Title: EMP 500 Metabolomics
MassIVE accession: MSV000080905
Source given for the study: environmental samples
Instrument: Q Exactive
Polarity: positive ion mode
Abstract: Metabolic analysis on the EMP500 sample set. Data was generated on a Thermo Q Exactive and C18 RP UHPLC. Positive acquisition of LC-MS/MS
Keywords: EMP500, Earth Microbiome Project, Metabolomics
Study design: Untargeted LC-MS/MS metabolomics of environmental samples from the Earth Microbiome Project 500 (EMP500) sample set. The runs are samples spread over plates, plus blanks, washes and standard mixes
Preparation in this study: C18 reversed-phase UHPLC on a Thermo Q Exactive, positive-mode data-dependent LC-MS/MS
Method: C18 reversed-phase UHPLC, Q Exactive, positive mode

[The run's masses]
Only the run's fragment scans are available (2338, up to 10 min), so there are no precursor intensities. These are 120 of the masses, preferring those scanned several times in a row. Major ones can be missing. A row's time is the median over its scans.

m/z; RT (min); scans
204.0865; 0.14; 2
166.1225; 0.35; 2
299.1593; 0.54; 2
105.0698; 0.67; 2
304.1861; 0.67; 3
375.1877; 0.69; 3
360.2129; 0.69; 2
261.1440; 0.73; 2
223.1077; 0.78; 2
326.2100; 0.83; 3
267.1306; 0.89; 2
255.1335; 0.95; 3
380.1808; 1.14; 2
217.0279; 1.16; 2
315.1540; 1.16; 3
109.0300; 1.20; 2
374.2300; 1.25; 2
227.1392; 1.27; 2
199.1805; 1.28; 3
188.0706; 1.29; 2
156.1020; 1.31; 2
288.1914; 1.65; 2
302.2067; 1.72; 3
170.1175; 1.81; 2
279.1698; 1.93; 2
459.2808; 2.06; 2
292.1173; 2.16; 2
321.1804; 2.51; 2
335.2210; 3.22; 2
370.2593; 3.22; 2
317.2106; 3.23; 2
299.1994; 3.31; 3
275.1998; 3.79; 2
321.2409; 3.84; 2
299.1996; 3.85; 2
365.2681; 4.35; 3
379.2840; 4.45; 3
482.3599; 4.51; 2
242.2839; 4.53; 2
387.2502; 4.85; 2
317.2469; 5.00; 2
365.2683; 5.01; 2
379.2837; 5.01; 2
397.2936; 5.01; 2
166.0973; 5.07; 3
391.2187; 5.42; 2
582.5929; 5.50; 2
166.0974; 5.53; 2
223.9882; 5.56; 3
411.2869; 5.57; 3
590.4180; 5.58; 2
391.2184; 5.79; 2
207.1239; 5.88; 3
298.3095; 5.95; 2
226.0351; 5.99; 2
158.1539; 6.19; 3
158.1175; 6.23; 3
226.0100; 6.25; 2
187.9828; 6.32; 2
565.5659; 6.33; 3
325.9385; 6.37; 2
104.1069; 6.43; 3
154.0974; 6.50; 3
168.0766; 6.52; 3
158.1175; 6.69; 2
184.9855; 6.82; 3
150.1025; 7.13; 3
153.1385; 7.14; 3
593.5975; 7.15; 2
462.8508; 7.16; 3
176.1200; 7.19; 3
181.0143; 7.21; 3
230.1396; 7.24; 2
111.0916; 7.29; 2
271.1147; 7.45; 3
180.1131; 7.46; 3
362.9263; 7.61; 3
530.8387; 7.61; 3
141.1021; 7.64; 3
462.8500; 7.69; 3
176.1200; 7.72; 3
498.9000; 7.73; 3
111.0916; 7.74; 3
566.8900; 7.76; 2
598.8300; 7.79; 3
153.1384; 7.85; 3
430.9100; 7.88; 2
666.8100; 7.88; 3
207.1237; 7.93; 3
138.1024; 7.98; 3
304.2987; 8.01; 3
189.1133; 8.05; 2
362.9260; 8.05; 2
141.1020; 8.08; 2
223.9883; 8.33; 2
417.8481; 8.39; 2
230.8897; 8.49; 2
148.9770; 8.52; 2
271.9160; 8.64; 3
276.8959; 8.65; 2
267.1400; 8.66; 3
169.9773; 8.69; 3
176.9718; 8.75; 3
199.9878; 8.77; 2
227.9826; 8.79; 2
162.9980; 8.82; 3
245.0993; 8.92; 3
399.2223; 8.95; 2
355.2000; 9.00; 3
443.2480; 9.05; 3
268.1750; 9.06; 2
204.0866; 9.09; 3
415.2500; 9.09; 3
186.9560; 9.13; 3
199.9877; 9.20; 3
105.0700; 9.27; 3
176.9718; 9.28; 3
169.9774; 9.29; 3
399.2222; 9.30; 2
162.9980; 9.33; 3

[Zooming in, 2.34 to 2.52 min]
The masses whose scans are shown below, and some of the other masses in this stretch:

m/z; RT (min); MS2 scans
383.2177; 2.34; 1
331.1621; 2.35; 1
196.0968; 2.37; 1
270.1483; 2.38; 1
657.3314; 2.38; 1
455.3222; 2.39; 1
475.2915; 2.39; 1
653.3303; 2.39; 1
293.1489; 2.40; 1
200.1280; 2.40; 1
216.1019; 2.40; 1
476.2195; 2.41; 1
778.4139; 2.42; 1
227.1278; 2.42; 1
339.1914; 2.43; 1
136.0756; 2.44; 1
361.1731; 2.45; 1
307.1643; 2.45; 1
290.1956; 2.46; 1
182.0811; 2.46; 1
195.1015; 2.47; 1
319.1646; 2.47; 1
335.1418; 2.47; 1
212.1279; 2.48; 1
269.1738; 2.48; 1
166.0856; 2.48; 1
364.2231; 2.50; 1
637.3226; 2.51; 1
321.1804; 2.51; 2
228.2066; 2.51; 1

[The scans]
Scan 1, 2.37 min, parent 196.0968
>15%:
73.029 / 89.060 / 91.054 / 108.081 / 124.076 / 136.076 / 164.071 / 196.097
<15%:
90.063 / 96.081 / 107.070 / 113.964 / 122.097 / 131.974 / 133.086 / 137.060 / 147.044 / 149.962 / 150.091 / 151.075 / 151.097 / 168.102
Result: Composition C10H14NO3+; not identified further.
Peak formulas, by exact mass:
- 196.097: precursor
- 168.102: C9H14NO2+
- 164.071: C9H10NO2+
- 151.075: C9H11O2+
- 150.091: C9H12NO+
- 147.044: C9H7O2+
- 137.060: C8H9O2+
- 136.076: C8H10NO+
- 124.076: C7H10NO+
- 122.097: C8H12N+
- 108.081: C7H10N+
- 107.070: C4H11O3+
- 96.081: C6H10N+
- 91.054: C7H7+
- 89.060: C4H9O2+
- 73.029: C3H5O2+

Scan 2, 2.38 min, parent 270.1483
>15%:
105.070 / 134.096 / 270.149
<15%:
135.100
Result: C17H20NO2+; most likely C17H19NO2 as [M+H]+. No structure assigned.
Peak formulas, by exact mass:
- 270.149: precursor
- 134.096: C9H12N+
- 105.070: C8H9+
Chance of each structure for C17H19NO2 [M+H]+:
- 26% 4-[2-(3-phenylprop-2-enylamino)ethyl]benzene-1,2-diol, Oc1ccc(CCNCC=Cc2ccccc2)cc1O
- 8% 3-phenyl-2-(2-phenylethylamino)propanoic acid, O=C(O)C(Cc1ccccc1)NCCc1ccccc1
- 7% 2-phenyl-3-(2-phenylethylamino)propanoic acid, O=C(O)C(CNCCc1ccccc1)c1ccccc1
- 59% other

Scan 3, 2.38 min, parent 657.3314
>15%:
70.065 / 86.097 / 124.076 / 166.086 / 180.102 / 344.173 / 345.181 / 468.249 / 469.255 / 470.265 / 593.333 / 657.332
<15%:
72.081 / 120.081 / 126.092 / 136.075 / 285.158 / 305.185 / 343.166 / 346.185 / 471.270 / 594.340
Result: Fragments with one fitting formula: 126.092 C7H12NO+, 124.076 C7H10NO+, 120.081 C8H10N+, 86.097 C5H12N+, 72.081 C4H10N+, 70.065 C4H8N+. Often a marker: 86.097 (leucine or isoleucine immonium), 70.065 (proline immonium); isomers are possible.

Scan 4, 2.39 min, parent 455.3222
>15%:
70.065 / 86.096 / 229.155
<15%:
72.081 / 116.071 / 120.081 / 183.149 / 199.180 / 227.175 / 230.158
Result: Composition C23H43N4O5+; not identified further. Likely class: Polypeptides.
Peak formulas, by exact mass:
- 229.155: C11H21N2O3+
- 227.175: C12H23N2O2+
- 199.180: C11H23N2O+
- 183.149: C10H19N2O+
- 120.081: C8H10N+
- 86.096: C5H12N+
- 70.065: C4H8N+

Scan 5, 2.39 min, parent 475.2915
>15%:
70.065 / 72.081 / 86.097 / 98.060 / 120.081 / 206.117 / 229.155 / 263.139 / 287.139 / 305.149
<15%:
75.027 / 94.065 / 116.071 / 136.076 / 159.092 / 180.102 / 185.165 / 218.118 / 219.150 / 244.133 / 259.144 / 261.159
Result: C25H39N4O5+; most likely C25H38N4O5 as [M+H]+. No structure assigned. A better scan would help confirm this.
Peak formulas, by exact mass:
- 305.149: C16H21N2O4+
- 287.139: C16H19N2O3+
- 263.139: C14H19N2O3+
- 261.159: C15H21N2O2+
- 259.144: C15H19N2O2+
- 244.133: C15H18NO2+
- 229.155: C11H21N2O3+
- 219.150: C13H19N2O+
- 218.118: C13H16NO2+
- 206.117: C12H16NO2+
- 185.165: C10H21N2O+
- 180.102: C10H14NO2+
- 159.092: C10H11N2+
- 136.076: C8H10NO+
- 120.081: C8H10N+
- 116.071: C5H10NO2+
- 98.060: C5H8NO+
- 94.065: C6H8N+
- 86.097: C5H12N+
- 72.081: C4H10N+
- 70.065: C4H8N+
Chance of each structure for C25H38N4O5 [M+H]+:
- 6% CCC(C)C(NC(=O)C1CCCN1C(=O)C(Cc1ccccc1)NC(=O)C(N)C(C)C)C(=O)O (in silico)
- 6% CC(C)CC(NC(=O)C1CCCN1C(=O)C(Cc1ccccc1)NC(=O)C(N)C(C)C)C(=O)O (in silico)
- 88% other

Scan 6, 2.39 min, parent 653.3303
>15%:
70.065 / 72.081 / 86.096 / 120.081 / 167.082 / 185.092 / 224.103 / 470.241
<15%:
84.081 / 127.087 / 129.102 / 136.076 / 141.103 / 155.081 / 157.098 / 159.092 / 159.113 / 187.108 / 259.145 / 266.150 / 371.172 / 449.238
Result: C33H45N6O8+; most likely C33H44N6O8 as [M+H]+. No structure assigned.
Peak formulas, by exact mass:
- 470.241: C24H32N5O5+
- 449.238: C22H33N4O6+
- 371.172: C19H23N4O4+
- 266.150: C13H20N3O3+
- 259.145: C15H19N2O2+
- 224.103: C10H14N3O3+
- 187.108: C8H15N2O3+
- 185.092: C8H13N2O3+
- 167.082: C8H11N2O2+
- 159.113: C7H15N2O2+
- 159.092: C10H11N2+
- 157.098: C7H13N2O2+
- 155.081: C7H11N2O2+
- 141.103: C7H13N2O+
- 136.076: C8H10NO+
- 129.102: C6H13N2O+
- 127.087: C6H11N2O+
- 120.081: C8H10N+
- 86.096: C5H12N+
- 84.081: C5H10N+
- 72.081: C4H10N+
- 70.065: C4H8N+
Chance of each structure for C33H44N6O8 [M+H]+:
- 20% CC(C)C(NC(=O)C(CO)NC(=O)C1CCCN1C(=O)CNC(=O)C(N)Cc1ccccc1)C(=O)NC(Cc1ccccc1)C(=O)O (in silico)
- 80% other

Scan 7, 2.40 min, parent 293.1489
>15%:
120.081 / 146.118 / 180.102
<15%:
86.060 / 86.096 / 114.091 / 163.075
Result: C15H21N2O4+; most likely C15H20N2O4 as [M+H]+. No structure assigned.
Peak formulas, by exact mass:
- 180.102: C10H14NO2+
- 146.118: C7H16NO2+
- 120.081: C8H10N+
- 114.091: C6H12NO+
- 86.096: C5H12N+
Chance of each structure for C15H20N2O4 [M+H]+:
- 23% COC(=O)C(Cc1ccccc1)NC(=O)C(C)NC(C)=O (in silico)
- 77% other

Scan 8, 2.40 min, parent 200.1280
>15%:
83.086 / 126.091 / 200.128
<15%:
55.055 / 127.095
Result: C10H18NO3+; most likely C10H17NO3 as [M+H]+. No structure assigned.
Peak formulas, by exact mass:
- 200.128: precursor
- 126.091: C7H12NO+
- 83.086: C6H11+
- 55.055: C4H7+

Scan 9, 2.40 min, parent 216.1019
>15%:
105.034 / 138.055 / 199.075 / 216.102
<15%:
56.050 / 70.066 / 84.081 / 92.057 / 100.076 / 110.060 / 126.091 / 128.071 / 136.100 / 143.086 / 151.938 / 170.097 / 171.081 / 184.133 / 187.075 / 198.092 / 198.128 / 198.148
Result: Composition C13H14NO2+; not identified further.
Peak formulas, by exact mass:
- 216.102: precursor
- 199.075: C13H11O2+
- 198.092: C13H12NO+
- 187.075: C12H11O2+
- 171.081: C12H11O+
- 170.097: C12H12N+
- 143.086: C11H11+
- 138.055: C7H8NO2+
- 128.071: C6H10NO2+
- 110.060: C6H8NO+
- 105.034: C7H5O+
- 100.076: C5H10NO+
- 84.081: C5H10N+
- 70.066: C4H8N+
- 56.050: C3H6N+

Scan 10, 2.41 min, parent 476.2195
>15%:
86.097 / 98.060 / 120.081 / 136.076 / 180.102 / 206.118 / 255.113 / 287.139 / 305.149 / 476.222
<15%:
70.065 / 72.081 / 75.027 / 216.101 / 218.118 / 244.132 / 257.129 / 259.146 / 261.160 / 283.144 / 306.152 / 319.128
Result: Fragments with one fitting formula: 136.076 C8H10NO+, 120.081 C8H10N+, 98.060 C5H8NO+, 86.097 C5H12N+, 72.081 C4H10N+, 70.065 C4H8N+. Often a marker: 136.076 (tyrosine immonium), 120.081 (phenylalanine immonium), 86.097 (leucine or isoleucine immonium); isomers are possible.

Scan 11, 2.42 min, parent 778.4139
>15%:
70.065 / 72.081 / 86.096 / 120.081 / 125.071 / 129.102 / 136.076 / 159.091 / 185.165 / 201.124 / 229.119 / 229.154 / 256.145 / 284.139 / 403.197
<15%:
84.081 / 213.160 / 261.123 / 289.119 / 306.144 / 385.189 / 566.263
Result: C40H56N7O9+; most likely C40H55N7O9 as [M+H]+. No structure assigned.
Peak formulas, by exact mass:
- 566.263: C29H36N5O7+
- 306.144: C15H20N3O4+
- 284.139: C16H18N3O2+
- 261.123: C14H17N2O3+
- 256.145: C15H18N3O+
- 229.154: C11H21N2O3+
- 213.160: C11H21N2O2+
- 201.124: C9H17N2O3+
- 185.165: C10H21N2O+
- 159.091: C10H11N2+
- 136.076: C8H10NO+
- 129.102: C6H13N2O+
- 125.071: C6H9N2O+
- 120.081: C8H10N+
- 86.096: C5H12N+
- 84.081: C5H10N+
- 72.081: C4H10N+
- 70.065: C4H8N+
Chance of each structure for C40H55N7O9 [M+H]+:
- 11% CCC(C)C(N)C(=O)NC(C(=O)NC(Cc1ccc(O)cc1)C(=O)N1CCCC1C(=O)NC(Cc1c[nH]c2ccccc12)C(=O)NC(C(=O)O)C(C)O)C(C)C
- 5% CC(C)CC(N)C(=O)NC(C(=O)NC(Cc1ccc(O)cc1)C(=O)N1CCCC1C(=O)NC(Cc1c[nH]c2ccccc12)C(=O)NC(C(=O)O)C(C)O)C(C)C (in silico)
- 84% other

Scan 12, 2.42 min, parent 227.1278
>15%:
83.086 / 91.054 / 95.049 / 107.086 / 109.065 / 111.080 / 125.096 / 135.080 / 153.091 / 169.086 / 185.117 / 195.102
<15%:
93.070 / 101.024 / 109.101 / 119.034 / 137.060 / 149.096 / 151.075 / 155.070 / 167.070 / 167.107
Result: Composition C12H19O4+; not identified further. Likely class: Keto acids and derivatives.
Peak formulas, by exact mass:
- 195.102: C11H15O3+
- 185.117: C10H17O3+
- 169.086: C9H13O3+
- 167.107: C10H15O2+
- 167.070: C9H11O3+
- 155.070: C8H11O3+
- 153.091: C9H13O2+
- 151.075: C9H11O2+
- 149.096: C10H13O+
- 137.060: C8H9O2+
- 135.080: C9H11O+
- 125.096: C8H13O+
- 119.034: C4H7O4+
- 111.080: C7H11O+
- 109.101: C8H13+
- 109.065: C7H9O+
- 107.086: C8H11+
- 101.024: C4H5O3+
- 95.049: C6H7O+
- 93.070: C7H9+
- 91.054: C7H7+
- 83.086: C6H11+

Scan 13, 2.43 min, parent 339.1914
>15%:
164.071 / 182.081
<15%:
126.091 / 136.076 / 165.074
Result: Tentative composition C20H28NaO3+. This ion alone may not settle the call. Some main peaks are unassigned, so the spectrum may be mixed.

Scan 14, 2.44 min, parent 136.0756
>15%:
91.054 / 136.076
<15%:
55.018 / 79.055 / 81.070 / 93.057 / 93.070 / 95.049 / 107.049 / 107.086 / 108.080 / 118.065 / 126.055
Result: Composition C8H10NO+; not identified further.
Peak formulas, by exact mass:
- 136.076: precursor
- 118.065: C8H8N+
- 108.080: C7H10N+
- 107.049: C7H7O+
- 95.049: C6H7O+
- 93.070: C7H9+
- 91.054: C7H7+
- 81.070: C6H9+
- 79.055: C6H7+
- 55.018: C3H3O+

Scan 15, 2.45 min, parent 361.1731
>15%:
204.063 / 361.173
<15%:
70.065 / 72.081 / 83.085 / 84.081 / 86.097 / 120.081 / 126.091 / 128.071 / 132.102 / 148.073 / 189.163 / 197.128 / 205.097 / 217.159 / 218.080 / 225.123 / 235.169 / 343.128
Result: Fragments with one fitting formula: 128.071 C6H10NO2+, 120.081 C8H10N+, 86.097 C5H12N+, 72.081 C4H10N+, 70.065 C4H8N+. Often a marker: 86.097 (leucine or isoleucine immonium); isomers are possible.

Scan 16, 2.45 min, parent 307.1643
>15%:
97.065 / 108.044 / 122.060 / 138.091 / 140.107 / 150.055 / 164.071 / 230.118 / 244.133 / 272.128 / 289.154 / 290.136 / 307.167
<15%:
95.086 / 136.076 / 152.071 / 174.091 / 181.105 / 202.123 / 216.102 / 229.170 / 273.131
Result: Composition C16H23N2O4+; not identified further.
Peak formulas, by exact mass:
- 307.167: precursor
- 289.154: C16H21N2O3+
- 272.128: C16H18NO3+
- 244.133: C15H18NO2+
- 230.118: C14H16NO2+
- 229.170: C15H21N2+
- 216.102: C13H14NO2+
- 202.123: C13H16NO+
- 174.091: C11H12NO+
- 164.071: C9H10NO2+
- 152.071: C8H10NO2+
- 150.055: C8H8NO2+
- 140.107: C8H14NO+
- 138.091: C8H12NO+
- 136.076: C8H10NO+
- 122.060: C7H8NO+
- 108.044: C6H6NO+
- 97.065: C6H9O+
- 95.086: C7H11+

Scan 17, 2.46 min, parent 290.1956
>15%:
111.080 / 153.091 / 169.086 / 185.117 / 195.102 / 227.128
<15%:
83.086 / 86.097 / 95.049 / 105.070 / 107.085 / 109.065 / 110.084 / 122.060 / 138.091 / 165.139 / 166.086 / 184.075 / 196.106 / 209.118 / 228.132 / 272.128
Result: C14H28NO5+; most likely C14H24O5 as [M+NH4]+. No structure assigned.
Peak formulas, by exact mass:
- 227.128: C12H19O4+
- 195.102: C11H15O3+
- 185.117: C10H17O3+
- 153.091: C9H13O2+
- 111.080: C7H11O+
- 107.085: C8H11+

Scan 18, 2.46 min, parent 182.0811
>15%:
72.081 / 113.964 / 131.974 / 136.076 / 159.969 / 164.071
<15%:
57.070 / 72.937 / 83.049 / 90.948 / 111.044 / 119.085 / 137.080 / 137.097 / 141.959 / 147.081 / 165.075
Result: C9H12NO3+; most likely C9H11NO3 as [M+H]+. No structure assigned.
Peak formulas, by exact mass:
- 164.071: C9H10NO2+
- 136.076: C8H10NO+
- 111.044: C6H7O2+
- 83.049: C5H7O+
- 57.070: C4H9+

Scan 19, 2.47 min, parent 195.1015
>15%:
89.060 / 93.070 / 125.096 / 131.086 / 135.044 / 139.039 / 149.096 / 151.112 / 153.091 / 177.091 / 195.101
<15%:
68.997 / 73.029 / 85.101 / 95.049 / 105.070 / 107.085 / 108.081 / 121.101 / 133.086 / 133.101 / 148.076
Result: Composition C11H15O3+; not identified further. A better scan would help confirm this.
Peak formulas, by exact mass:
- 195.101: precursor
- 177.091: C11H13O2+
- 153.091: C9H13O2+
- 151.112: C10H15O+
- 149.096: C10H13O+
- 139.039: C7H7O3+
- 135.044: C8H7O2+
- 133.101: C10H13+
- 131.086: C10H11+
- 125.096: C8H13O+
- 121.101: C9H13+
- 107.085: C8H11+
- 105.070: C8H9+
- 95.049: C6H7O+
- 93.070: C7H9+
- 73.029: C3H5O2+
- 68.997: C3HO2+

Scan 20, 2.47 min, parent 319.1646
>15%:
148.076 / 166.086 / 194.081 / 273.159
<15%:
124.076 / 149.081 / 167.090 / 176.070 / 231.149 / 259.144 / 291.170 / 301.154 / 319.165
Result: Composition C17H23N2O4+; not identified further.
Peak formulas, by exact mass:
- 319.165: precursor
- 301.154: C17H21N2O3+
- 273.159: C16H21N2O2+
- 259.144: C15H19N2O2+
- 231.149: C14H19N2O+
- 194.081: C10H12NO3+
- 176.070: C10H10NO2+
- 166.086: C9H12NO2+
- 148.076: C9H10NO+
- 124.076: C7H10NO+

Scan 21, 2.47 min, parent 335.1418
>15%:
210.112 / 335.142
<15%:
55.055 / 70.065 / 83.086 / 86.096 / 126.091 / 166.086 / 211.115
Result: Candidate ion formulas, none certain: C17H23N2O3S+ 0.76. Top candidate: [M+H]+ of C17H22N2O3S. Assuming C17H23N2O3S+: assigned product ions: 210.112 C11H16NO3+, 126.091 C7H12NO+, 86.096 C5H12N+, 83.086 C6H11+, 55.055 C4H7+.

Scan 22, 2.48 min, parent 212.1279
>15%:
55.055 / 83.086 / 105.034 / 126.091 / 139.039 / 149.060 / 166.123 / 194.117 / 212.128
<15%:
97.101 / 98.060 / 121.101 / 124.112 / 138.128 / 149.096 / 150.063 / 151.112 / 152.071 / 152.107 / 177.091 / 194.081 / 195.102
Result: C11H18NO3+; most likely C11H17NO3 as [M+H]+. No structure assigned.
Peak formulas, by exact mass:
- 212.128: precursor
- 195.102: C11H15O3+
- 194.117: C11H16NO2+
- 177.091: C11H13O2+
- 166.123: C10H16NO+
- 152.107: C9H14NO+
- 152.071: C8H10NO2+
- 151.112: C10H15O+
- 149.096: C10H13O+
- 149.060: C9H9O2+
- 139.039: C7H7O3+
- 138.128: C9H16N+
- 126.091: C7H12NO+
- 124.112: C8H14N+
- 105.034: C7H5O+
- 98.060: C5H8NO+
- 97.101: C7H13+
- 83.086: C6H11+
- 55.055: C4H7+

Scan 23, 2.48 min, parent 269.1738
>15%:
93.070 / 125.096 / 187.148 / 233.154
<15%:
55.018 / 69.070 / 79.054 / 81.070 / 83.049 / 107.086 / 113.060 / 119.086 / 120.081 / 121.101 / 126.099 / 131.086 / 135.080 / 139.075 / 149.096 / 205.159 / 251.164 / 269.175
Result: Composition C15H25O4+; not identified further.
Peak formulas, by exact mass:
- 269.175: precursor
- 251.164: C15H23O3+
- 233.154: C15H21O2+
- 187.148: C14H19+
- 149.096: C10H13O+
- 135.080: C9H11O+
- 131.086: C10H11+
- 125.096: C8H13O+
- 107.086: C8H11+
- 93.070: C7H9+
- 83.049: C5H7O+
- 81.070: C6H9+
- 79.054: C6H7+
- 69.070: C5H9+
- 55.018: C3H3O+

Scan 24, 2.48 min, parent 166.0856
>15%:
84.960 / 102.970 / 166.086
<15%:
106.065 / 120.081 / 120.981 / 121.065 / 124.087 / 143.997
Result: Composition C9H12NO2+; not identified further. Some main peaks are unassigned, so the spectrum may be mixed.

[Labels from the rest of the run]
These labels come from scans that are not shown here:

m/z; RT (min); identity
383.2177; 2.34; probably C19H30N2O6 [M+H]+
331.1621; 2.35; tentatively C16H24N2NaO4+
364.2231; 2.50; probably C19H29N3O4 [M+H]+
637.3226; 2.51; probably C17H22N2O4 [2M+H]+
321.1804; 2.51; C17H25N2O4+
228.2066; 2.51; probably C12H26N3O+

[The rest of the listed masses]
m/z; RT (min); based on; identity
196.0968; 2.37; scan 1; C10H14NO3+
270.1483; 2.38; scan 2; probably C17H19NO2 [M+H]+
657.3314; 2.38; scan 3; unlabelled
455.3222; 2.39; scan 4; C23H43N4O5+
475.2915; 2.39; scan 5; probably C25H38N4O5 [M+H]+
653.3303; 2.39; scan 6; probably C33H44N6O8 [M+H]+
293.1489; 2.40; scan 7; probably C15H20N2O4 [M+H]+
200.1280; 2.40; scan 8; probably C10H17NO3 [M+H]+
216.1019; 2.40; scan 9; C13H14NO2+
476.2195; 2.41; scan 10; unlabelled
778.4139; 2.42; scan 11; probably C40H55N7O9 [M+H]+
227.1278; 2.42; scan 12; C12H19O4+
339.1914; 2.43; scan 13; tentatively C20H28NaO3+ (the spectrum may be mixed)
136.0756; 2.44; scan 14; C8H10NO+
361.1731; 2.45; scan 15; unlabelled
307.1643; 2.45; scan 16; C16H23N2O4+
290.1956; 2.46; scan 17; probably C14H24O5 [M+NH4]+
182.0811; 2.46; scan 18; probably C9H11NO3 [M+H]+
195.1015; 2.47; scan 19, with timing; probably [M+H-NH3]+ of the molecule that gives 212.1279 (C11H17NO3)
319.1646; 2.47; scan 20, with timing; probably [M+H]+ of the molecule that gives 637.3226 (C17H22N2O4)
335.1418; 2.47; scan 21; unlabelled
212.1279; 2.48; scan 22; probably C11H17NO3 [M+H]+
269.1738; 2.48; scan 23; C15H25O4+
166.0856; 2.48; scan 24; probably C9H12NO2+ (the spectrum may be mixed)

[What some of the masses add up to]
- At 2.48 min, 2 masses probably come from one molecule, C11H17NO3: 212.1279 [M+H]+ and 195.1015 [M+H-NH3]+.
- At 2.51 min, 2 masses probably come from one molecule, C17H22N2O4: 637.3226 [2M+H]+ and 319.1646 [M+H]+.